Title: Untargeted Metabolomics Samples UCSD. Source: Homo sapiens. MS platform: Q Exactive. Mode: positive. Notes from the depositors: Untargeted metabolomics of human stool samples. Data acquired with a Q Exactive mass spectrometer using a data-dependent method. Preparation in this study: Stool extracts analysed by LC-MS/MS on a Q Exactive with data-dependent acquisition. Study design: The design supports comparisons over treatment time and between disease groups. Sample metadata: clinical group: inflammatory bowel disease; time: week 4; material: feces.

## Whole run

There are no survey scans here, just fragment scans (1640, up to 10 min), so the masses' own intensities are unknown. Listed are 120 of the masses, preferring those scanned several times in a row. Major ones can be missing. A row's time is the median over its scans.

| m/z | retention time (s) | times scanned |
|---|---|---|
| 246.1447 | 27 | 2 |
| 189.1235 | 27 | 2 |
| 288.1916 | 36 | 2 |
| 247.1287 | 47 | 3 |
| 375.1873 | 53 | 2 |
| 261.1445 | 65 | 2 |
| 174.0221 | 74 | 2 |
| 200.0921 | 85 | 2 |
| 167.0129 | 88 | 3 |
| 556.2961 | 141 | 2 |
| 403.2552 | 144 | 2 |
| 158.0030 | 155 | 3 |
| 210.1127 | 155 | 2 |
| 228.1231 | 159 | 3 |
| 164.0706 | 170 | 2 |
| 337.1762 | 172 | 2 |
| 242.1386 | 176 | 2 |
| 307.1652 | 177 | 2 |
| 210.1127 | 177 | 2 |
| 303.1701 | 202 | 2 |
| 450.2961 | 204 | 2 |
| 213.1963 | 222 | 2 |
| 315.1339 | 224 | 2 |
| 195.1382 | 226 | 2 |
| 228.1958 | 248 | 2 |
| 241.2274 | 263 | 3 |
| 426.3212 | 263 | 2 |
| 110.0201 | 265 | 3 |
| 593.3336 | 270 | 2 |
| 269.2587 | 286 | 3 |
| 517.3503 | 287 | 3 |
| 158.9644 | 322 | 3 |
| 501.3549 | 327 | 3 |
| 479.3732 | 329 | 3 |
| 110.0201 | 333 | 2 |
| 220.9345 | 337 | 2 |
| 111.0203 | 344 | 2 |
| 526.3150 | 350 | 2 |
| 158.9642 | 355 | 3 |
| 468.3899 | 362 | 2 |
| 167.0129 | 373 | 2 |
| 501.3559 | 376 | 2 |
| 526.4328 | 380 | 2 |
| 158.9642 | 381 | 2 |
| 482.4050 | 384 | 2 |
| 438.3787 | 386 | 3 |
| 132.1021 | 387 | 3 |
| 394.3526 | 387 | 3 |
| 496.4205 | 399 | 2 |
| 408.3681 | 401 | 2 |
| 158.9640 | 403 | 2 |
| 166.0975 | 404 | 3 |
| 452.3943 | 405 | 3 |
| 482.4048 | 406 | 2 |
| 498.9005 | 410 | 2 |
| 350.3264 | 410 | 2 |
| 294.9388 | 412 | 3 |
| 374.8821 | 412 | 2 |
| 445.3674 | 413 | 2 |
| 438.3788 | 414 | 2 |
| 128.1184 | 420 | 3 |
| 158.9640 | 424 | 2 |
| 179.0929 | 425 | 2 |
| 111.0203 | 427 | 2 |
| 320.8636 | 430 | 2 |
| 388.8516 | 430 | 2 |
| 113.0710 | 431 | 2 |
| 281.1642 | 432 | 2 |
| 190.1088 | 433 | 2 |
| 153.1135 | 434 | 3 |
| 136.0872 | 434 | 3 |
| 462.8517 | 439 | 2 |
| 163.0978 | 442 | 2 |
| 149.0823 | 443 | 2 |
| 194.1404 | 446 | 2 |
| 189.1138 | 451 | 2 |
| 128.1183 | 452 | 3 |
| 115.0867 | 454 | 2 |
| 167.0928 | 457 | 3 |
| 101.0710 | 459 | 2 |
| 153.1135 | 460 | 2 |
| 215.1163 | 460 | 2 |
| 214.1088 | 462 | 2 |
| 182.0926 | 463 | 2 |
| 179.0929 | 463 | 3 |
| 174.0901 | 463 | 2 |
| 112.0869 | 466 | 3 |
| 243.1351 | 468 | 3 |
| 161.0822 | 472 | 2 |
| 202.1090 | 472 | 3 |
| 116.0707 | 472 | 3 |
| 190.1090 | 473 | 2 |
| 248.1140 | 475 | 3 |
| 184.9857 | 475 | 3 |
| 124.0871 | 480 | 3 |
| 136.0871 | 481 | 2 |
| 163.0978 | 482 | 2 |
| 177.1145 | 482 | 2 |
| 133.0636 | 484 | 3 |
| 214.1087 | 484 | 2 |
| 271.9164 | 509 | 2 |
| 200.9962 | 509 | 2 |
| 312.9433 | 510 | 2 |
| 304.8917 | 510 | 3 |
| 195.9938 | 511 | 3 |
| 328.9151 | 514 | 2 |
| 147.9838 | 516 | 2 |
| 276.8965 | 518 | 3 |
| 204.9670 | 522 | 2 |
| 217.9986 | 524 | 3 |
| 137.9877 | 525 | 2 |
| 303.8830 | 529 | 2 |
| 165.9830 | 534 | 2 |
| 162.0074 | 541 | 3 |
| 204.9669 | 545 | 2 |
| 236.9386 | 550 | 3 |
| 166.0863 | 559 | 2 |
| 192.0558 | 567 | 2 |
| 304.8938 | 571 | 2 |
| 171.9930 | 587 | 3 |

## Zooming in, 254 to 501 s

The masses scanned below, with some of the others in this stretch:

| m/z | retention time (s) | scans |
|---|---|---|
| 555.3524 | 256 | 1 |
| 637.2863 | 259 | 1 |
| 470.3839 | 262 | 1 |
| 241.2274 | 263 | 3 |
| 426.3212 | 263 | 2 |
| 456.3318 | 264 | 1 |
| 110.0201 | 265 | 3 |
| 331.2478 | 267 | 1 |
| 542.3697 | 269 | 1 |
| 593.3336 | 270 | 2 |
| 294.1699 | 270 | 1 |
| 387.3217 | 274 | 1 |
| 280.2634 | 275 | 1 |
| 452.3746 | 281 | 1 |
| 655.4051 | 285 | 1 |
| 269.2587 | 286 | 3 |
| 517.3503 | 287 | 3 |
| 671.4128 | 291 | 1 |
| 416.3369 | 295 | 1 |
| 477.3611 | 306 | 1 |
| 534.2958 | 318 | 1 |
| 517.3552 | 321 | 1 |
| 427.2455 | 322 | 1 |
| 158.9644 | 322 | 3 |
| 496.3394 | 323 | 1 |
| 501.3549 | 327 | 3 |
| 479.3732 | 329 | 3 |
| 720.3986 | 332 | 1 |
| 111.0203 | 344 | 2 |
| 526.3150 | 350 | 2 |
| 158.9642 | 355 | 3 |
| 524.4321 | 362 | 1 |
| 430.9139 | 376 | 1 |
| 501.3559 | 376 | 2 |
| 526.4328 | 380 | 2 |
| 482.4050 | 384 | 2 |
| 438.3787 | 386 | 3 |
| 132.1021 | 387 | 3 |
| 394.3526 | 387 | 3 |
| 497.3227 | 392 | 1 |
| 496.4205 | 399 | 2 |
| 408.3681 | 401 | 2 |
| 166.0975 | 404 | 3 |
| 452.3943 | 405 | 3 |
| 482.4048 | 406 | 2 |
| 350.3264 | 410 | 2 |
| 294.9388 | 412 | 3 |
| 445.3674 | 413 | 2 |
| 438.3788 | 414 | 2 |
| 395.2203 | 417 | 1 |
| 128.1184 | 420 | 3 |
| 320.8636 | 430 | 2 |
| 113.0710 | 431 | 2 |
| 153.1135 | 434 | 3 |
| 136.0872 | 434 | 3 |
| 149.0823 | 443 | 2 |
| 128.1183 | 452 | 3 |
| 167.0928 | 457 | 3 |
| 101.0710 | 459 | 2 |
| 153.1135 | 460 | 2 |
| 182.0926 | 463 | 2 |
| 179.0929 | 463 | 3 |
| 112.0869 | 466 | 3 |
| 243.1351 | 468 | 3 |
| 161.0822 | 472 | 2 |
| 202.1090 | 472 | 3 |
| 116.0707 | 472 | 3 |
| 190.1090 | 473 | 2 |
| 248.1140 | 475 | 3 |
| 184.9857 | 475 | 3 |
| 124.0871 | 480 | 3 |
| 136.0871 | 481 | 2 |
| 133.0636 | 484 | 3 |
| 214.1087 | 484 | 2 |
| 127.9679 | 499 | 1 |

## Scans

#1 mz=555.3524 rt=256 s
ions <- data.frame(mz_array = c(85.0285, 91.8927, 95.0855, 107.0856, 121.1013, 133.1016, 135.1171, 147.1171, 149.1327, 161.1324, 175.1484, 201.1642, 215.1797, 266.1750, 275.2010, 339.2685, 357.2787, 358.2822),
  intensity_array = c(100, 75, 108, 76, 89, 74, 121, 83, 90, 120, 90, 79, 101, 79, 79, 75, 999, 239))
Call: C30H51O9+; most likely C30H50O9 as [M+H]+. No structure assigned. Class: Steroids and steroid derivatives.
Possible structures for C30H50O9 [M+H]+ (probability): 0.10 CC(CCC(=O)O)C1CCC2C3CC(OC4OC(CO)C(O)C(O)C4O)C4CC(O)CCC4(C)C3CCC12C; 0.05 CC(CCC(=O)O)C1CCC2C3CCC4CC(OC5OC(CO)C(O)C(O)C5O)CCC4(C)C3CC(O)C12C; 0.85 something else
Assigned peaks: 357.2787 C24H37O2+; 275.2010 C18H27O2+; 215.1797 C16H23+; 201.1642 C15H21+; 175.1484 C13H19+; 161.1324 C12H17+; 149.1327 C11H17+; 147.1171 C11H15+; 135.1171 C10H15+; 133.1016 C10H13+; 121.1013 C9H13+; 107.0856 C8H11+; 95.0855 C7H11+; 85.0285 C4H5O2+

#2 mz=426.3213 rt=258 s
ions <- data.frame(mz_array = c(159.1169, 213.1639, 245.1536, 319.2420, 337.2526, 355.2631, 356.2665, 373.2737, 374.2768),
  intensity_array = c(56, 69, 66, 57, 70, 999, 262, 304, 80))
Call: Level 2: cholic acid | C24H40O5 | [M+NH4]+ | C1(O)CCC2(C)C(C1)CC(O)C1C2CC(O)C2(C)C(C(C)CCC(=O)O)CCC12 Stereochemistry is not determined.
Assigned peaks: 373.2737 C24H37O3+ (loss of 2 H2O + NH3); 355.2631 C24H35O2+; 337.2526 C24H33O+; 213.1639 C16H21+; 159.1169 C12H15+

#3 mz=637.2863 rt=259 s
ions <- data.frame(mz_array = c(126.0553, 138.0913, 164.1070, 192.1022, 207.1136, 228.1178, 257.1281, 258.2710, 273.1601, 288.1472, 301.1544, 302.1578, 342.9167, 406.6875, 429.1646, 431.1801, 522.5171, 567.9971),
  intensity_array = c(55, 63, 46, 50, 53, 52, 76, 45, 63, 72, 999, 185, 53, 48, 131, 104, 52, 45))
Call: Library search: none. Formula: undetermined. Fragments with one fitting formula: 138.0913 C8H12NO+, 126.0553 C6H8NO2+.

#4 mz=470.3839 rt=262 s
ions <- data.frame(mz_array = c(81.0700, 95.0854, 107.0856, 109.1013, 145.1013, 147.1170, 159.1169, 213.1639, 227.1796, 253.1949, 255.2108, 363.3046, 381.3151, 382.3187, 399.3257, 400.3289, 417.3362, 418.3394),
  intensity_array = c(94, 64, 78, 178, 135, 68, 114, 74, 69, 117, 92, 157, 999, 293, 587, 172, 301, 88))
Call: C27H52NO5+; most likely C27H48O5 as [M+NH4]+. No structure assigned.
Possible structures for C27H48O5 [M+NH4]+ (probability): 0.14 5beta-Bufol, CC(CCCC(C)(O)CO)C1CCC2C3C(O)CC4CC(O)CCC4(C)C3CC(O)C12C; 0.08 5b-Cholestane-3a,7a,12a,24,25-pentol, CC(CCC(O)C(C)(C)O)C1CCC2C3C(O)CC4CC(O)CCC4(C)C3CC(O)C12C; 0.05 5b-Cholestane-3a,7a,12a,23R,25-pentol, CC(CC(O)CC(C)(C)O)C1CCC2C3C(O)CC4CC(O)CCC4(C)C3CC(O)C12C; 0.04 5beta-cholestane-3alpha,7alpha,12alpha,24,26-pentol, CC(CO)C(O)CCC(C)C1CCC2C3C(O)CC4CC(O)CCC4(C)C3CC(O)C12C; 0.69 something else
Assigned peaks: 417.3362 C27H45O3+ (loss of 2 H2O + NH3); 399.3257 C27H43O2+; 381.3151 C27H41O+; 255.2108 C19H27+; 253.1949 C19H25+; 227.1796 C17H23+; 213.1639 C16H21+; 159.1169 C12H15+; 147.1170 C11H15+; 145.1013 C11H13+; 109.1013 C8H13+; 107.0856 C8H11+; 95.0854 C7H11+; 81.0700 C6H9+

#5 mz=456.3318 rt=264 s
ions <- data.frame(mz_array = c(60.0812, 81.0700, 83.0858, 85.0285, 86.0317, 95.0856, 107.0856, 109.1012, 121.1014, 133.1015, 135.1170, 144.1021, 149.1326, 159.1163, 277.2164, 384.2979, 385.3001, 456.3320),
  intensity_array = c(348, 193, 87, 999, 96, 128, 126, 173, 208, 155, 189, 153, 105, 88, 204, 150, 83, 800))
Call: Fragments are those of a acylcarnitine. Mass fits CAR 18:2;O2, C25H45NO6, as [M+H]+. The places of the oxygens and of any double bond are not determined.
Assigned peaks: 456.3320 C25H46NO6+ (precursor); 277.2164 C18H29O2+; 159.1163 C12H15+; 149.1326 C11H17+; 144.1021 C7H14NO2+; 135.1170 C10H15+; 133.1015 C10H13+; 121.1014 C9H13+; 109.1012 C8H13+; 107.0856 C8H11+; 95.0856 C7H11+; 85.0285 C4H5O2+; 83.0858 C6H11+; 81.0700 C6H9+; 60.0812 C3H10N+

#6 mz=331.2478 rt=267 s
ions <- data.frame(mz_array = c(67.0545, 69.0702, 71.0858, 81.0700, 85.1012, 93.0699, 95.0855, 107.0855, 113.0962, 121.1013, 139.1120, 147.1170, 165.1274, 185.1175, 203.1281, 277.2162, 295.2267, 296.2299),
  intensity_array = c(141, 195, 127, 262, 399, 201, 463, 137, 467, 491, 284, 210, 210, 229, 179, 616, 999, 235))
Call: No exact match. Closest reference: FA 18:1;O2 ([M+H]+ 315.2530), shifted by +15.9949 (+O). Likely C18H34O5, observed as [M+H]+. Treat the relationship as a lead only.
Assigned peaks: 295.2267 C18H31O3+ (loss of 2 H2O); 277.2162 C18H29O2+ (loss of 3 H2O); 203.1281 C10H19O4+; 165.1274 C11H17O+; 147.1170 C11H15+; 139.1120 C9H15O+; 121.1013 C9H13+; 113.0962 C7H13O+; 107.0855 C8H11+; 95.0855 C7H11+; 93.0699 C7H9+; 85.1012 C6H13+; 81.0700 C6H9+; 71.0858 C5H11+; 69.0702 C5H9+; 67.0545 C5H7+

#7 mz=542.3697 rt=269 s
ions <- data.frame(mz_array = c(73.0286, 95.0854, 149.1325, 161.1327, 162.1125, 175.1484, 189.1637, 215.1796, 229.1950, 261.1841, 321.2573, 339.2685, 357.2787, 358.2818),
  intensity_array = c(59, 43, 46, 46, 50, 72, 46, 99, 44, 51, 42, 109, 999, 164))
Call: C29H52NO8+; most likely C29H48O8 as [M+NH4]+. No structure assigned. Some main peaks are unassigned, so the spectrum may be mixed.

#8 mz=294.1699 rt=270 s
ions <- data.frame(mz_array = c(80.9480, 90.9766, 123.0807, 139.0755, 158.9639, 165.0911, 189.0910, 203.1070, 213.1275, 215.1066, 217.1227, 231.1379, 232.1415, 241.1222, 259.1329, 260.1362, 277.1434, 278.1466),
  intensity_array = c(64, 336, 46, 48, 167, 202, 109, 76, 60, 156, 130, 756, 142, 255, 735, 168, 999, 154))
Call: C16H24NO4+; most likely C16H20O4 as [M+NH4]+. No structure assigned.
Possible structures for C16H20O4 [M+NH4]+ (probability): 0.24 CC1=C(C)C(=O)C(CCC2(C)CCC(=O)O2)=C(C)C1=O; 0.16 CC(=CCC1=C(C)C(=O)C(C)=C(C)C1=O)CCC(=O)O; 0.60 something else
Assigned peaks: 277.1434 C16H21O4+ (loss of NH3); 259.1329 C16H19O3+ (loss of H2O + NH3); 241.1222 C16H17O2+ (loss of 2 H2O + NH3); 231.1379 C15H19O2+ (loss of CH5NO2); 217.1227 C14H17O2+ (loss of C2H7NO2); 215.1066 C14H15O2+; 213.1275 C15H17O+; 203.1070 C13H15O2+ (loss of C3H9NO2); 189.0910 C12H13O2+; 165.0911 C10H13O2+; 139.0755 C8H11O2+; 123.0807 C8H11O+

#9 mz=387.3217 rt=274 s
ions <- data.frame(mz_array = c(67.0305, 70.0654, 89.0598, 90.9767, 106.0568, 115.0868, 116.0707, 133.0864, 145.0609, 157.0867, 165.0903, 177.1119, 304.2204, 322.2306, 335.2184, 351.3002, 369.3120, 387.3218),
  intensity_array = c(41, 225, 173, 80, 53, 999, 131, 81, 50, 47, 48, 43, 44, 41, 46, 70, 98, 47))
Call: Tentatively 3-hydroxyhexadecanoyl ornithine, CCCCCCCCCCCCCC(O)CC(=O)NC(CCCN)C(=O)O or a related isomer (C21H42N2O4, [M+H]+). Class: Carboxylic acids and derivatives.
Assigned peaks: 387.3218 C21H43N2O4+ (precursor); 369.3120 C21H41N2O3+ (loss of H2O); 351.3002 C21H39N2O2+ (loss of 2 H2O); 165.0903 C10H13O2+; 157.0867 C8H13O3+; 145.0609 C5H9N2O3+; 116.0707 C5H10NO2+; 115.0868 C5H11N2O+; 70.0654 C4H8N+

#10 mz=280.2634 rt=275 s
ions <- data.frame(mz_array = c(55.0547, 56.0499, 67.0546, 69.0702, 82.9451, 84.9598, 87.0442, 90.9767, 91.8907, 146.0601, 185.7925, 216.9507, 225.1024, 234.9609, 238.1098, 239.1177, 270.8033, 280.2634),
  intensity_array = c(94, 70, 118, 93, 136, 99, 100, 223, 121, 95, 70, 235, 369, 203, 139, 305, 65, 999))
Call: Ion formula probably C18H34NO+. Another ion of the same compound would help confirm this. Some main peaks are unassigned, so the spectrum may be mixed.

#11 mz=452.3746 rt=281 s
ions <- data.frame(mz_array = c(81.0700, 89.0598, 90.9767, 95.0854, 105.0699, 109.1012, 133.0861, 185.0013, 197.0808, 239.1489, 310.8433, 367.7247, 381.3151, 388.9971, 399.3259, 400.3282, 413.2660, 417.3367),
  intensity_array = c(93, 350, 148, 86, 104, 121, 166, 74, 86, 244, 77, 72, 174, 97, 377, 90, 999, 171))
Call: Ion formula probably C27H50NO4+.
Possible structures for C27H46O4 [M+NH4]+ (probability): 0.05 CC(CCCC(C)(C)O)C1CCC2C3=C(CCC21C)C1(C)CCC(O)CC1(O)C(O)C3; 0.04 CC(C)CCC(O)C(C)(O)C1CCC2C3CC(=O)C4CC(O)CCC4(C)C3CCC21C; 0.04 astropectenol B, CC(C)CCCC(C)C1CC2(O)OOC3CC4CC(O)CCC4(C)C4CCC1(C)C2C34; 0.03 3beta,7beta-Dihydroxy-5beta-cholestan-26-oic acid, CC(CCCC(C)C1CCC2C3C(O)CC4CC(O)CCC4(C)C3CCC12C)C(=O)O; 0.03 cholest-7-en-3beta,5alpha,6alpha,9alpha-tetrol, CC(C)CCCC(C)C1CCC2C3=CC(O)C4(O)CC(O)CCC4(C)C3(O)CCC21C; 0.81 something else
Assigned peaks: 417.3367 C27H45O3+ (loss of H2O + NH3); 399.3259 C27H43O2+ (loss of 2 H2O + NH3); 381.3151 C27H41O+; 197.0808 C10H13O4+; 109.1012 C8H13+; 105.0699 C8H9+; 95.0854 C7H11+; 81.0700 C6H9+

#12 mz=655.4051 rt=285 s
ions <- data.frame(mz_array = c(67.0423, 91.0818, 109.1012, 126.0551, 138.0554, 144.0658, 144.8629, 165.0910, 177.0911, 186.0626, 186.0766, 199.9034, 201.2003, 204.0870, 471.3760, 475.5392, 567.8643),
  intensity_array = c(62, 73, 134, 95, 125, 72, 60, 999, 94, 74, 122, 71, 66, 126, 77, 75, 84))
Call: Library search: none. Formula: undetermined. Fragments with one fitting formula: 144.0658 C6H10NO3+, 138.0554 C7H8NO2+, 126.0551 C6H8NO2+, 109.1012 C8H13+.

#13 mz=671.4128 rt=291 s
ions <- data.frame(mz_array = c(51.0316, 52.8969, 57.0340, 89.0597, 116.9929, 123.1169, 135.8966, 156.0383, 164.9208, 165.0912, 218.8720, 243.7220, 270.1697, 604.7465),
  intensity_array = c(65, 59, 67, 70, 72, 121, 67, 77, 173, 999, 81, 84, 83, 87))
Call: C37H60NaO9+; most likely C37H60O9 as [M+Na]+. No structure assigned. Another ion of the same compound would help confirm this.
Assigned peaks: 165.0912 C10H13O2+; 123.1169 C9H15+; 57.0340 C3H5O+

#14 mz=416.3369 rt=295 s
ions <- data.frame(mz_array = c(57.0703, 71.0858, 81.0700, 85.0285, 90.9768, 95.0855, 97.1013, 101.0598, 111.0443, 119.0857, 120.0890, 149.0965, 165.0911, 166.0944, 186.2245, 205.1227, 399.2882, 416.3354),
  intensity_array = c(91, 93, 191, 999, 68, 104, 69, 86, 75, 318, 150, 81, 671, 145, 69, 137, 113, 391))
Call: Ion formula probably C23H46NO5+.
Assigned peaks: 416.3354 C23H46NO5+ (precursor); 205.1227 C13H17O2+; 165.0911 C10H13O2+; 149.0965 C10H13O+; 119.0857 C9H11+; 111.0443 C6H7O2+; 101.0598 C5H9O2+; 97.1013 C7H13+; 95.0855 C7H11+; 85.0285 C4H5O2+; 81.0700 C6H9+; 71.0858 C5H11+; 57.0703 C4H9+

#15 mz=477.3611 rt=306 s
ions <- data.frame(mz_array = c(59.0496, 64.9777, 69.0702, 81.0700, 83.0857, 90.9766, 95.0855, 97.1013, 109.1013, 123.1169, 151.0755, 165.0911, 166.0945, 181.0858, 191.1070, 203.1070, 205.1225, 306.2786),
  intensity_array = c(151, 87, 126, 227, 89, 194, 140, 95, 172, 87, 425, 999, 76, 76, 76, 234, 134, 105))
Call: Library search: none. Candidate ion formulas, none certain: C26H53O5S+, score 0.26. Fragments with one fitting formula: 165.0911 C10H13O2+, 151.0755 C9H11O2+, 123.1169 C9H15+, 109.1013 C8H13+, 97.1013 C7H13+, 95.0855 C7H11+, 83.0857 C6H11+, 81.0700 C6H9+, 69.0702 C5H9+, 59.0496 C3H7O+.

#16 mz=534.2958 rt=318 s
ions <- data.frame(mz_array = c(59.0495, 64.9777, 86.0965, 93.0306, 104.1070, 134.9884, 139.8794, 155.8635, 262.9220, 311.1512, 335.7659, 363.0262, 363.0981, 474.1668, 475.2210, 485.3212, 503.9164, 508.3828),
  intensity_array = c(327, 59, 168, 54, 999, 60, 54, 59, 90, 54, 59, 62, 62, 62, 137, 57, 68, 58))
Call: Likely the lipid LPC 16:0 (C24H50NO7P, [M+K]+).
Assigned peaks: 475.2210 C21H41KO7P+ (loss of C3H9N); 363.0981 C13H25KO7P+; 104.1070 C5H14NO+; 86.0965 C5H12N+; 59.0495 C3H7O+

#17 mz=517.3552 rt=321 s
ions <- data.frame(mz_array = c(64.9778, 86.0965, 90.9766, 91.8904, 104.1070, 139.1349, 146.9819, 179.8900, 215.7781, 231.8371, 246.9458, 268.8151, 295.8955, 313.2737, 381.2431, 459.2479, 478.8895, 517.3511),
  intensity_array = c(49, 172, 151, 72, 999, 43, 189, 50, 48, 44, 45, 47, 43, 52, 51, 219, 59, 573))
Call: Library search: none. Formula: undetermined. Fragments with one fitting formula: 104.1070 C5H14NO+, 86.0965 C5H12N+. Possible markers: 104.1070 (choline), 86.0965 (leucine or isoleucine immonium).

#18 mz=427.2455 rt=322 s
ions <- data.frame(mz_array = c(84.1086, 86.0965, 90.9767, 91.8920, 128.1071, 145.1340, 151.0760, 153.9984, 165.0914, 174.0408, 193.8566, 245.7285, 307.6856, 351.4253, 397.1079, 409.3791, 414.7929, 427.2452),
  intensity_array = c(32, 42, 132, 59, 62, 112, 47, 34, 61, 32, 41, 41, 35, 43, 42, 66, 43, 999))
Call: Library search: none. Formula: undetermined. Fragments with one fitting formula: 174.0408 C7H4N5O+, 165.0914 C10H13O2+, 151.0760 C9H11O2+, 145.1340 C7H17N2O+, 128.1071 C7H14NO+, 86.0965 C5H12N+. Possible markers: 86.0965 (leucine or isoleucine immonium).

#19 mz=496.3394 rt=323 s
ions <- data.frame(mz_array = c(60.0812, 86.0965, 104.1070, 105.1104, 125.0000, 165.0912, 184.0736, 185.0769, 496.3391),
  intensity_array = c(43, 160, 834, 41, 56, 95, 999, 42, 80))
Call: Appears at about the same time as scan 16, and the two masses fit one molecule, C24H50NO7P, as [M+K]+ there and [M+H]+ here. LPC 16:0, C24H50NO7P, [M+H]+; lysophosphatidylcholine by its class-specific fragments.
Assigned peaks: 496.3391 C24H51NO7P+ (precursor); 184.0736 C5H15NO4P+; 165.0912 C10H13O2+; 125.0000 C2H6O4P+; 104.1070 C5H14NO+; 86.0965 C5H12N+; 60.0812 C3H10N+

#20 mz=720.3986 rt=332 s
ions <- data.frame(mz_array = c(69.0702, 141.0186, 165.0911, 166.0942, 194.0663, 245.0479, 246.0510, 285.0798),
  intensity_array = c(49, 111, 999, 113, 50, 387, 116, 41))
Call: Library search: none. Formula: undetermined. Fragments with one fitting formula: 165.0911 C10H13O2+, 141.0186 C6H5O4+.

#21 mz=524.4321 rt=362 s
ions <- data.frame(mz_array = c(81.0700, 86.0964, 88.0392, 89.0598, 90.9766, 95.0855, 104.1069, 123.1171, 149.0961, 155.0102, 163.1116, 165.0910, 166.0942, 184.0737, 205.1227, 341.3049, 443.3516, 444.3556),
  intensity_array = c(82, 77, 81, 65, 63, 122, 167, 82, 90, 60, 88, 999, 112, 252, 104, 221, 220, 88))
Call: Ion formula probably C31H58NO5+. A better scan would help confirm this.
Assigned peaks: 443.3516 C29H47O3+; 341.3049 C21H41O3+; 205.1227 C13H17O2+; 165.0910 C10H13O2+; 163.1116 C11H15O+; 149.0961 C10H13O+; 123.1171 C9H15+; 95.0855 C7H11+; 81.0700 C6H9+

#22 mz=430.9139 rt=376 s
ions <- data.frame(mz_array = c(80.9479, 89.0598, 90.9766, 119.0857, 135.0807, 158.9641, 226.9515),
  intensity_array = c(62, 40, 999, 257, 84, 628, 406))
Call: Likely salt cluster ion.

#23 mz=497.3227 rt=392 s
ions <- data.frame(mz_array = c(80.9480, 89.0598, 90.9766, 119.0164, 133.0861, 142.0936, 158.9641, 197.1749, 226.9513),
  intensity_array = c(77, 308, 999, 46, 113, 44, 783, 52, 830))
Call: Ion formula probably C29H46NaO5+. Another ion of the same compound would help confirm this. Some main peaks are unassigned, so the spectrum may be mixed.

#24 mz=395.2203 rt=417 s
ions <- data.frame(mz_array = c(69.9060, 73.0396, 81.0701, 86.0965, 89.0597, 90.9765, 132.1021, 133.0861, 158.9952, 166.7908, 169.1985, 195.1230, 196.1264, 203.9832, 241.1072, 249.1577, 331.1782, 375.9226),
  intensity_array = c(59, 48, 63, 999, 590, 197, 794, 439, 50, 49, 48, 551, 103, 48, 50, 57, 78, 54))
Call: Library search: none. Formula: undetermined. Fragments with one fitting formula: 133.0861 C6H13O3+, 132.1021 C6H14NO2+, 89.0597 C4H9O2+, 86.0965 C5H12N+, 81.0701 C6H9+. Possible markers: 133.0861 (polyethylene glycol unit), 89.0597 (polyethylene glycol unit), 86.0965 (leucine or isoleucine immonium).

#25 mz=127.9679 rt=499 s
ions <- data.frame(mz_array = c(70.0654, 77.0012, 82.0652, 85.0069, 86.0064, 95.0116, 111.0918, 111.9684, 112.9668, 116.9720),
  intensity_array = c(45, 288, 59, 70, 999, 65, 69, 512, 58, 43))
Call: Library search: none. Formula: undetermined.

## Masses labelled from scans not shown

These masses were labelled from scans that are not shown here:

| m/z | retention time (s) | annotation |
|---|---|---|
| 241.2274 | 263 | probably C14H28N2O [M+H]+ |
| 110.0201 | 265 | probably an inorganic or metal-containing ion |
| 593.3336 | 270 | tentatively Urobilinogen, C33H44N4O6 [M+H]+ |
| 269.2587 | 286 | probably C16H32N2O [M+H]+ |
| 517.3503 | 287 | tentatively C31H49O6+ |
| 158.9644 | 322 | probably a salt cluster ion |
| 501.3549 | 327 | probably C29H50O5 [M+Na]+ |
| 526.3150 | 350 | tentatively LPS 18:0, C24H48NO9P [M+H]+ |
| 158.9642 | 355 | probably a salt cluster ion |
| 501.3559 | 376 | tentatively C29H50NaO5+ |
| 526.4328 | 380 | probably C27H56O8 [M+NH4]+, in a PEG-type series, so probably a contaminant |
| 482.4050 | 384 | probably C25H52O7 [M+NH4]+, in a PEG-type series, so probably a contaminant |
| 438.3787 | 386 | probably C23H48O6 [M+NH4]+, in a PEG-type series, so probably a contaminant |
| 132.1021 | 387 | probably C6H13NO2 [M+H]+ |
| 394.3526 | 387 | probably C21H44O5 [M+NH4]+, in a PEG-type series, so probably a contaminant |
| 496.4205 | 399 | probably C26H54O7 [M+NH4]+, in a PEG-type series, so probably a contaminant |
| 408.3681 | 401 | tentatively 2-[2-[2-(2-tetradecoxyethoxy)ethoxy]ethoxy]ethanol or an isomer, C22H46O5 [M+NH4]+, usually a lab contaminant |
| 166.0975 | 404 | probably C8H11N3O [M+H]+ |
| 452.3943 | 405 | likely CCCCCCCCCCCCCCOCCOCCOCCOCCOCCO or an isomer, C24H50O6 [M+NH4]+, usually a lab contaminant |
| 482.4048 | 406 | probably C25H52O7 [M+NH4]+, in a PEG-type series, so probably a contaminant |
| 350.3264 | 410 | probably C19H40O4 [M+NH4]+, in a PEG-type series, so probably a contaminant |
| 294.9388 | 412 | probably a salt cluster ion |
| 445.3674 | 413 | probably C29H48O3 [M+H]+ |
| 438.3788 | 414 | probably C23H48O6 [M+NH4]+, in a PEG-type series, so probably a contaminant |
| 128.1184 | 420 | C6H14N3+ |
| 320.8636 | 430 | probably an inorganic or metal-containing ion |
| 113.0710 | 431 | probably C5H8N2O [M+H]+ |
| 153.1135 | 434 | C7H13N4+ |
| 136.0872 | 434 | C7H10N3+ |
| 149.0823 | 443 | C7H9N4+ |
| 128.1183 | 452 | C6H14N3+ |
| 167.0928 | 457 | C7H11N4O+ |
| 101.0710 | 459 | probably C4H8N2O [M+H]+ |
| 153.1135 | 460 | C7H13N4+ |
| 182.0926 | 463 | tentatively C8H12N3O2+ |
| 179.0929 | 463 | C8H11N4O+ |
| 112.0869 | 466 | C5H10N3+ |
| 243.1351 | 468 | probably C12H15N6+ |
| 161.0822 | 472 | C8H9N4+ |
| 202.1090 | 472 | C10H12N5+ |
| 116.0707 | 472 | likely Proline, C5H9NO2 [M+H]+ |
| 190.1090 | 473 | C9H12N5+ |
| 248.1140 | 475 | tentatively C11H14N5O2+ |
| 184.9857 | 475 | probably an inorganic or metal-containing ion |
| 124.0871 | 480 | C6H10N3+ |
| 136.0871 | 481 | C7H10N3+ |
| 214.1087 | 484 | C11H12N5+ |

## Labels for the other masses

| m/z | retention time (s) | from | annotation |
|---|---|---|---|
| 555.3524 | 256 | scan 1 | probably C30H50O9 [M+H]+ |
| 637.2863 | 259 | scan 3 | no label |
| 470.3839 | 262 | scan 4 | probably C27H48O5 [M+NH4]+ |
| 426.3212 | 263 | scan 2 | putatively cholic acid, C24H40O5 [M+NH4]+ |
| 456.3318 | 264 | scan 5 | CAR 18:2;O2, C25H45NO6 [M+H]+ |
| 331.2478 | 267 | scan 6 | probably C18H34O5 [M+H]+ |
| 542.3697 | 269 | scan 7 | probably C29H48O8 [M+NH4]+ (the spectrum may be mixed) |
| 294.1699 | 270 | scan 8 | probably C16H20O4 [M+NH4]+ |
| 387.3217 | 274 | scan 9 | tentatively 3-hydroxyhexadecanoyl ornithine or an isomer, C21H42N2O4 [M+H]+ |
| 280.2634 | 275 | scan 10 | tentatively C18H34NO+ (the spectrum may be mixed) |
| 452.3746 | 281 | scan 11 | tentatively C27H50NO4+ |
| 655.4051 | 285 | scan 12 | no label |
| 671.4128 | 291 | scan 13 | probably C37H60O9 [M+Na]+ |
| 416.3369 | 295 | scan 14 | tentatively C23H46NO5+ |
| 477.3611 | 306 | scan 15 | no label |
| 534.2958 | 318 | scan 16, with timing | probably [M+K]+ of the molecule that gives 496.3394 (LPC 16:0) |
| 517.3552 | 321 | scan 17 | no label |
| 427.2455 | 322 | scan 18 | no label |
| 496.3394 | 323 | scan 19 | LPC 16:0, C24H50NO7P [M+H]+ |
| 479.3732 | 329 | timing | probably [M+H]+ of the molecule that gives 501.3549 (C29H50O5) |
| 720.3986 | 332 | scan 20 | no label |
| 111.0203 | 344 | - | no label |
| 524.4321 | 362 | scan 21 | tentatively C31H58NO5+ |
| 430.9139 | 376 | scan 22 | probably a salt cluster ion |
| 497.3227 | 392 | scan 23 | tentatively C29H46NaO5+ (the spectrum may be mixed) |
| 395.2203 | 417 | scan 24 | no label |
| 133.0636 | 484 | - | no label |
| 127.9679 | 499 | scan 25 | no label |

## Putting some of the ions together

- At 323 s, 2 masses probably come from one molecule, LPC 16:0 (C24H50NO7P): 496.3394 [M+H]+ and 534.2958 [M+K]+.
- At 327 s, 2 masses probably come from one molecule, C29H50O5: 501.3549 [M+Na]+ and 479.3732 [M+H]+.